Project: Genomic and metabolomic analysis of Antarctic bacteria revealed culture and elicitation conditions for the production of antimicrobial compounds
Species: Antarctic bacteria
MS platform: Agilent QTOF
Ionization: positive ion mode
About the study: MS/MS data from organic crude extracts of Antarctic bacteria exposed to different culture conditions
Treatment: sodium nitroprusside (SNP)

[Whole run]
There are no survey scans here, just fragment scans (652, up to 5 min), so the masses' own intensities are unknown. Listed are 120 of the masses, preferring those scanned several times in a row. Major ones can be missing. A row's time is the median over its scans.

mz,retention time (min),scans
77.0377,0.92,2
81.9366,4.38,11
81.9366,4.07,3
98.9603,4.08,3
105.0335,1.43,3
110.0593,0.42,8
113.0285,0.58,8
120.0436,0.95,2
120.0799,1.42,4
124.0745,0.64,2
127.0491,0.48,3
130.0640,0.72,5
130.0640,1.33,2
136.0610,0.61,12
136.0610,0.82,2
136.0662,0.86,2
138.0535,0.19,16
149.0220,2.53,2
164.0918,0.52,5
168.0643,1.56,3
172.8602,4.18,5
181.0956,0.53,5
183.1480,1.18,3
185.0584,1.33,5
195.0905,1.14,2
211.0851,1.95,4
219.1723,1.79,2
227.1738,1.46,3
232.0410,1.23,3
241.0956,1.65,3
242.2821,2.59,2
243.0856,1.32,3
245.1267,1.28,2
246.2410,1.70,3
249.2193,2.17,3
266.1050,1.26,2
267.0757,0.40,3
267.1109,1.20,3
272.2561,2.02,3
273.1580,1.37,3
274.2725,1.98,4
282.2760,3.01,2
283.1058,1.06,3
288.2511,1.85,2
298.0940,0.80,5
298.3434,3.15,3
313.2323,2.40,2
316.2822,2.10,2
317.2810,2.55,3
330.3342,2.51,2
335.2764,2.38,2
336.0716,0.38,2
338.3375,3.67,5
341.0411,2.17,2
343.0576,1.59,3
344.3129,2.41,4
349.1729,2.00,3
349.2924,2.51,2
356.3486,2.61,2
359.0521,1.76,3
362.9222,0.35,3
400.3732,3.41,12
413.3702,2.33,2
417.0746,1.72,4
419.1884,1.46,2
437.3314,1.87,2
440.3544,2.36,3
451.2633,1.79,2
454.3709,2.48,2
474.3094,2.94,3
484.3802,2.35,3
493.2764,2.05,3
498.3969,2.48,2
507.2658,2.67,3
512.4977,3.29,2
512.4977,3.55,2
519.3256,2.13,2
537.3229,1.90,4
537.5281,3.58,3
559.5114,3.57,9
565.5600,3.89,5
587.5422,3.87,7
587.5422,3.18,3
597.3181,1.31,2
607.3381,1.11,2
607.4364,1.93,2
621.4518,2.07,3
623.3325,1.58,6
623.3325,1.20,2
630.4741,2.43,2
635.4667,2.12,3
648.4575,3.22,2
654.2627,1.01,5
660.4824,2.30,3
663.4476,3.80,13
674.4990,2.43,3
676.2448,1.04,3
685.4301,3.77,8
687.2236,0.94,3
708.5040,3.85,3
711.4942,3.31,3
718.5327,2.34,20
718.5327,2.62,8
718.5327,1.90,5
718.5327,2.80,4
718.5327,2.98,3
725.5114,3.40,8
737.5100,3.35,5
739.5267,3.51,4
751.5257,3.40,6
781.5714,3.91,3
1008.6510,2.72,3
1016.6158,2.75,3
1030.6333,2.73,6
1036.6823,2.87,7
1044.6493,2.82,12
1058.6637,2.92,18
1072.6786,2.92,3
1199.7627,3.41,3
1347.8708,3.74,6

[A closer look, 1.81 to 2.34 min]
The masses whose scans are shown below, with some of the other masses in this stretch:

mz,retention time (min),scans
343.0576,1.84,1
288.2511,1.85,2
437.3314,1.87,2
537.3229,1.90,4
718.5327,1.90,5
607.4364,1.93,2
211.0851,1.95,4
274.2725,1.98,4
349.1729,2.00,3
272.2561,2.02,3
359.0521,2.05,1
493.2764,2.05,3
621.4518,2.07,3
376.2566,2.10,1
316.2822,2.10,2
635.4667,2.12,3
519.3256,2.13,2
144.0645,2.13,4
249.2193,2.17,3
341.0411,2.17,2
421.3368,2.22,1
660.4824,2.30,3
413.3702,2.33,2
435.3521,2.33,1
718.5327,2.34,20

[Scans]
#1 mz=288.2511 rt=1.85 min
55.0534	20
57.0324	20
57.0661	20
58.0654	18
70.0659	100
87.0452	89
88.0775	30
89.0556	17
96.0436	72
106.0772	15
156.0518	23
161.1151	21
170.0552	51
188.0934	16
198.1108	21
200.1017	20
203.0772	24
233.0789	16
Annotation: Likely formula C16H33NO3 ([M+H]+, ion C16H34NO3+). Estimated probability 0.82.
Assigned peaks: 55.0534 = C4H7+ | 57.0324 = C3H5O+ | 58.0654 = C3H8N+ | 70.0659 = C4H8N+ | 87.0452 = C4H7O2+ | 96.0436 = C5H6NO+ | 161.1151 = C8H17O3+
Chance of each structure for C16H33NO3 [M+H]+: 0.10 Lauryl diethanolamide, CCCCCCCCCCCC(=O)N(CCO)CCO | 0.90 something else

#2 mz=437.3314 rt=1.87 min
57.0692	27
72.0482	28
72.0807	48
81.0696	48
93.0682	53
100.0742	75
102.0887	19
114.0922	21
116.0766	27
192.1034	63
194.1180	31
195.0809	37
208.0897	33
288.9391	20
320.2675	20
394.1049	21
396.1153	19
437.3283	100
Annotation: By mass alone: 114.0922 C6H12NO+, 72.0807 C4H10N+, 57.0692 C4H9+.

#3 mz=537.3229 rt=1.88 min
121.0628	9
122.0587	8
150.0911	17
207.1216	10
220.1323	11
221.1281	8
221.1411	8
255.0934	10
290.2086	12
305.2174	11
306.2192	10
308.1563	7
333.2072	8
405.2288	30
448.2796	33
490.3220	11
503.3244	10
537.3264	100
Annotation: Unassigned.

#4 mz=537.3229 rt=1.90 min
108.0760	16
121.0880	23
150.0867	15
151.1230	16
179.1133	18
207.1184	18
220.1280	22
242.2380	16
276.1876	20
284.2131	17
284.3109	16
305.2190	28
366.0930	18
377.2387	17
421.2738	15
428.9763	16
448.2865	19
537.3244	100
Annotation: By mass alone: 151.1230 C9H15N2+.

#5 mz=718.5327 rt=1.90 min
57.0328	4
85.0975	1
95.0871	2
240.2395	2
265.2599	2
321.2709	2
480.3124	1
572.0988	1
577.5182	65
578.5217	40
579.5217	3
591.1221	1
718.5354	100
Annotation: Fragments are those of a phosphatidylethanolamine. Mass fits PE 34:1, C39H76NO8P, as [M+H]+.
Assigned peaks: 57.0328 = C3H5O+ | 577.5182 = C37H69O4+ | 578.5217 = C33H73NO4P+ | 718.5354 = C39H77NO8P+ (precursor)

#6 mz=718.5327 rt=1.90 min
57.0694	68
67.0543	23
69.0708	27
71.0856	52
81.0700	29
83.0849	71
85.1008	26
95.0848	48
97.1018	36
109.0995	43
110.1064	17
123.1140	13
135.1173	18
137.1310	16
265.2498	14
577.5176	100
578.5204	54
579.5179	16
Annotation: PE 34:1, C39H76NO8P, [M+H]+; phosphatidylethanolamine by its class-specific fragments.
Assigned peaks: 57.0694 = C4H9+ | 67.0543 = C5H7+ | 69.0708 = C5H9+ | 71.0856 = C5H11+ | 81.0700 = C6H9+ | 83.0849 = C6H11+ | 85.1008 = C6H13+ | 95.0848 = C7H11+ | 97.1018 = C7H13+ | 109.0995 = C8H13+ | 135.1173 = C10H15+ | 137.1310 = C10H17+ | 265.2498 = C18H33O+ | 577.5176 = C37H69O4+ | 578.5204 = C33H73NO4P+

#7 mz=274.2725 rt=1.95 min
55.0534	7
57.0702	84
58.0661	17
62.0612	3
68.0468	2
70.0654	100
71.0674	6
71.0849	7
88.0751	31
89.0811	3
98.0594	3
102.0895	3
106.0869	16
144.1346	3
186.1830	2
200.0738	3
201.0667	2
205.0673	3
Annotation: Composition C16H36NO2+; not identified further. Estimated probability 0.99.
Assigned peaks: 55.0534 = C4H7+ | 57.0702 = C4H9+ | 58.0661 = C3H8N+ | 70.0654 = C4H8N+ | 71.0849 = C5H11+ | 88.0751 = C4H10NO+ | 106.0869 = C4H12NO2+
Chance of each structure: 0.33 Lauryldiethanolamine, CCCCCCCCCCCCN(CCO)CCO as [M+H]+ | 0.05 2-[2-ethyldecyl(2-hydroxyethyl)amino]ethanol, CCCCCCCCC(CC)CN(CCO)CCO as [M+H]+ | 0.04 Palmitic acid, CCCCCCCCCCCCCCCC(=O)O as [M+NH4]+ | 0.58 something else

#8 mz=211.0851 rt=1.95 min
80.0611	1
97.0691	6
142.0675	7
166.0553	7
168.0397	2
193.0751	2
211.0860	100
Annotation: Composition C13H11N2O+; not identified further. A better scan would help confirm this.

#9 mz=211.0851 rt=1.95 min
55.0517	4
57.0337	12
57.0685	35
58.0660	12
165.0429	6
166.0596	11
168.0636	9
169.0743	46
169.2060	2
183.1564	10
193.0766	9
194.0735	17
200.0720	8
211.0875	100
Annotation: Likely formula C13H10N2O ([M+H]+, ion C13H11N2O+).

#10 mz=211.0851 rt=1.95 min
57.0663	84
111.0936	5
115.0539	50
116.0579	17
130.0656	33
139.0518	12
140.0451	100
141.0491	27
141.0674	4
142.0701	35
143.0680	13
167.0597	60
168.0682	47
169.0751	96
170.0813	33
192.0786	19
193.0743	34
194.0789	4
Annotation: Composition C13H11N2O+; not identified further. A better scan would help confirm this. Some main peaks are unassigned, so the spectrum may be mixed.

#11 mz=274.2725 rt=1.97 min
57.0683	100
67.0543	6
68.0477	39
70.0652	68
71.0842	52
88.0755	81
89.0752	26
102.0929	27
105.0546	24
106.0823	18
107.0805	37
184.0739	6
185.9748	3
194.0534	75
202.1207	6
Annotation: Composition C16H36NO2+; not identified further. Estimated probability 0.99.
Assigned peaks: 57.0683 = C4H9+ | 67.0543 = C5H7+ | 71.0842 = C5H11+

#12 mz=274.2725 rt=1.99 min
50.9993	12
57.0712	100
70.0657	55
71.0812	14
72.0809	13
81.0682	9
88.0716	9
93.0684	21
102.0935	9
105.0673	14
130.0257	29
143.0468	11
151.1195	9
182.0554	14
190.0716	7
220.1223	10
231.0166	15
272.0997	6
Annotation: Likely formula C16H35NO2 ([M+H]+, ion C16H36NO2+). Estimated probability 0.92. Likely class: Fatty Acyls.
Assigned peaks: 57.0712 = C4H9+ | 70.0657 = C4H8N+ | 72.0809 = C4H10N+ | 81.0682 = C6H9+ | 93.0684 = C7H9+
Chance of each structure: 0.33 Lauryldiethanolamine, CCCCCCCCCCCCN(CCO)CCO as [M+H]+ | 0.12 Palmitic acid, CCCCCCCCCCCCCCCC(=O)O as [M+NH4]+ | 0.55 something else

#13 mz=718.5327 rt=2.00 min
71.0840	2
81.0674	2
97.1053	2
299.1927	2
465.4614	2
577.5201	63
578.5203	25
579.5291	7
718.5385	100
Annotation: PE 34:1, C39H76NO8P, [M+H]+; phosphatidylethanolamine by its class-specific fragments.
Assigned peaks: 577.5201 = C37H69O4+ | 578.5203 = C33H73NO4P+ | 718.5385 = C39H77NO8P+ (precursor)

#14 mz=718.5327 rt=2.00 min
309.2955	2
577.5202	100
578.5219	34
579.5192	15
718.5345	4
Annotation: phosphatidylethanolamine; PE 34:1; C39H76NO8P; [M+H]+.
Assigned peaks: 577.5202 = C37H69O4+ | 718.5345 = C39H77NO8P+ (precursor)

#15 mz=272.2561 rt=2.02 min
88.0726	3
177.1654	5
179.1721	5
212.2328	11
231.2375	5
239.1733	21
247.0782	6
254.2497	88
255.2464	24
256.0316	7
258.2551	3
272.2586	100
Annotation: Composition C16H34NO2+; not identified further. A better scan would help confirm this.

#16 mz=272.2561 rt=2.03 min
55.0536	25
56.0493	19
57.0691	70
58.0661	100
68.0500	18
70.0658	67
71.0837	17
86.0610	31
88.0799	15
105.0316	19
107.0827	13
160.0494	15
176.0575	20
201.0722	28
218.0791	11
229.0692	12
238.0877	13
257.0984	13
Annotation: Likely formula C16H33NO2 ([M+H]+, ion C16H34NO2+). Estimated probability 0.86.
Assigned peaks: 55.0536 = C4H7+ | 56.0493 = C3H6N+ | 57.0691 = C4H9+ | 58.0661 = C3H8N+ | 68.0500 = C4H6N+ | 70.0658 = C4H8N+ | 71.0837 = C5H11+ | 86.0610 = C4H8NO+
Chance of each structure for C16H33NO2 [M+H]+: 0.20 delmopinol, CCCC(CCC)CCCC1COCCN1CCO | 0.80 something else

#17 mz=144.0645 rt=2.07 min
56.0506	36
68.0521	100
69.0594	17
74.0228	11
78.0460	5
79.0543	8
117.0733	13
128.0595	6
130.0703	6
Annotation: Likely formula C6H9NO3 ([M+H]+, ion C6H10NO3+). Some main peaks are unassigned, so the spectrum may be mixed.

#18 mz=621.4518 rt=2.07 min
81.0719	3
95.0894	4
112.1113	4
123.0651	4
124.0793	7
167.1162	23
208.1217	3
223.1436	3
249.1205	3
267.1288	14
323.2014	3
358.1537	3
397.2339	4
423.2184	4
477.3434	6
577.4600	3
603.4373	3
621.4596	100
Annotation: Neutral losses: H2O to 603.4373, CO2 to 577.4600. By mass alone: 112.1113 C7H14N+.

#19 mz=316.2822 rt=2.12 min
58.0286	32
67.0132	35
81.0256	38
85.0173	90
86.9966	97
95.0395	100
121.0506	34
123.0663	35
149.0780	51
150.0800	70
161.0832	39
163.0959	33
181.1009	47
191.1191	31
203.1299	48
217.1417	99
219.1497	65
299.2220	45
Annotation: Composition C18H38NO3+; not identified further. A better scan would help confirm this.

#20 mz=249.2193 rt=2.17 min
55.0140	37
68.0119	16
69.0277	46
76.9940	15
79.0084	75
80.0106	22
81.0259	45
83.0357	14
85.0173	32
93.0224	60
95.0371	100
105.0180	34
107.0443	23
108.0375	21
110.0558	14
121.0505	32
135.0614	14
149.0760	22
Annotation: No annotation.

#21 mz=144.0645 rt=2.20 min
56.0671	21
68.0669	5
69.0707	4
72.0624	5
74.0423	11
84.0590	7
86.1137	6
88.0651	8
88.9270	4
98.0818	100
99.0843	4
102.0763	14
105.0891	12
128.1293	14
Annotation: Ion formula probably C6H10NO3+. A better scan would help confirm this.

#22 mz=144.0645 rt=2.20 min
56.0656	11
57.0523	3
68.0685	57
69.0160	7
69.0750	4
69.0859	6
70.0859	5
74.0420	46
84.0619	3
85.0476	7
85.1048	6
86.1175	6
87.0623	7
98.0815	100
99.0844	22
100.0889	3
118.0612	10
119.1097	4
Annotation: Ion formula probably C6H10NO3+. A better scan would help confirm this. Some main peaks are unassigned, so the spectrum may be mixed.

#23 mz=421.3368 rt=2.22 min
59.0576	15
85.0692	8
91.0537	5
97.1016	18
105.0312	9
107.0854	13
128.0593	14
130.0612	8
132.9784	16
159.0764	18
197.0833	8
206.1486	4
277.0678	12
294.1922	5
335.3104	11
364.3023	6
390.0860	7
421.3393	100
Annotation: By mass alone: 107.0854 C8H11+, 97.1016 C7H13+.

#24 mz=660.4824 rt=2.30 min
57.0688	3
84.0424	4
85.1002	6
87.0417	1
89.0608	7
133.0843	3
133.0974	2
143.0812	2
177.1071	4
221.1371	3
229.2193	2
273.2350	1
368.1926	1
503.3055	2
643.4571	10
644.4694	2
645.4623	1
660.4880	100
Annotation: Likely formula C32H66O12 ([M+NH4]+, ion C32H70NO12+). A better scan would help confirm this. Estimated probability 0.73.
Assigned peaks: 57.0688 = C4H9+ | 85.1002 = C6H13+ | 89.0608 = C4H9O2+ | 133.0843 = C6H13O3+ | 221.1371 = C10H21O5+ | 503.3055 = C22H47O12+ | 643.4571 = C32H67O12+ | 660.4880 = C32H70NO12+ (precursor)
Chance of each structure for C32H66O12 [M+NH4]+: 0.25 CCCCCCCCCCOCCOCCOCCOCCOCCOCCOCCOCCOCCOCCOCCO | 0.75 something else

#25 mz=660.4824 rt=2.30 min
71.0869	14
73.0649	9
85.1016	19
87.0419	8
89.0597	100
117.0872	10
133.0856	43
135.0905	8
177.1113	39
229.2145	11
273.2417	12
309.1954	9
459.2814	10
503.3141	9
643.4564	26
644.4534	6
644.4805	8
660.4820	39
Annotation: [M+NH4]+ of C32H66O12; a weak lead is CCCCCCCCCCOCCOCCOCCOCCOCCOCCOCCOCCOCCOCCOCCO or something close to it. Estimated probability 0.51. Likely class: Organooxygen compounds.
Assigned peaks: 71.0869 = C5H11+ | 73.0649 = C4H9O+ | 85.1016 = C6H13+ | 89.0597 = C4H9O2+ | 133.0856 = C6H13O3+ | 177.1113 = C8H17O4+ | 229.2145 = C14H29O2+ | 273.2417 = C16H33O3+ | 459.2814 = C20H43O11+ | 643.4564 = C32H67O12+ | 644.4534 = C31H66NO12+ | 660.4820 = C32H70NO12+ (precursor)
Chance of each structure for C32H66O12 [M+NH4]+: 0.44 CCCCCCCCCCOCCOCCOCCOCCOCCOCCOCCOCCOCCOCCOCCO | 0.56 something else

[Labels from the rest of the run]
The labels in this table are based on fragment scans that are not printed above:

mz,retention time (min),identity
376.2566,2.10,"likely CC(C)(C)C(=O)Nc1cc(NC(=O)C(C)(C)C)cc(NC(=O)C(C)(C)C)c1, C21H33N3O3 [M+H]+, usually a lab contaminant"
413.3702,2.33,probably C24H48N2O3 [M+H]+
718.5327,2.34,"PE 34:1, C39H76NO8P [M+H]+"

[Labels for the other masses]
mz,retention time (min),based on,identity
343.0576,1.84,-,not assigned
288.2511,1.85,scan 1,probably C16H33NO3 [M+H]+
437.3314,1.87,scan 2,not assigned
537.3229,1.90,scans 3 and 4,not assigned
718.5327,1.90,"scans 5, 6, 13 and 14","PE 34:1, C39H76NO8P [M+H]+"
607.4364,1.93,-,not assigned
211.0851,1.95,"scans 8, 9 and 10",probably C13H10N2O [M+H]+
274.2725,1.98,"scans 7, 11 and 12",probably C16H35NO2 [M+H]+
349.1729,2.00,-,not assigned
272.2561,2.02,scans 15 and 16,probably C16H33NO2 [M+H]+
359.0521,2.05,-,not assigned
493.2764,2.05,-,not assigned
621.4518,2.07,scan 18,not assigned
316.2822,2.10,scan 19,probably C18H38NO3+
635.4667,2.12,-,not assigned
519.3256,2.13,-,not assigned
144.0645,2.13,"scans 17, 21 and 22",probably C6H9NO3 [M+H]+ (the spectrum may be mixed)
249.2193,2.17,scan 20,not assigned
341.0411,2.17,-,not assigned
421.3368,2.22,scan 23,not assigned
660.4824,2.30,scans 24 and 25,"tentatively CCCCCCCCCCOCCOCCOCCOCCOCCOCCOCCOCCOCCOCCOCCO or an isomer, C32H66O12 [M+NH4]+, usually a lab contaminant"
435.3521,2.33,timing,probably [M+Na]+ of the molecule that gives 413.3702 (C24H48N2O3)

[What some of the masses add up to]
- At 2.33 min, 2 masses probably come from one molecule, C24H48N2O3: 413.3702 [M+H]+ and 435.3521 [M+Na]+.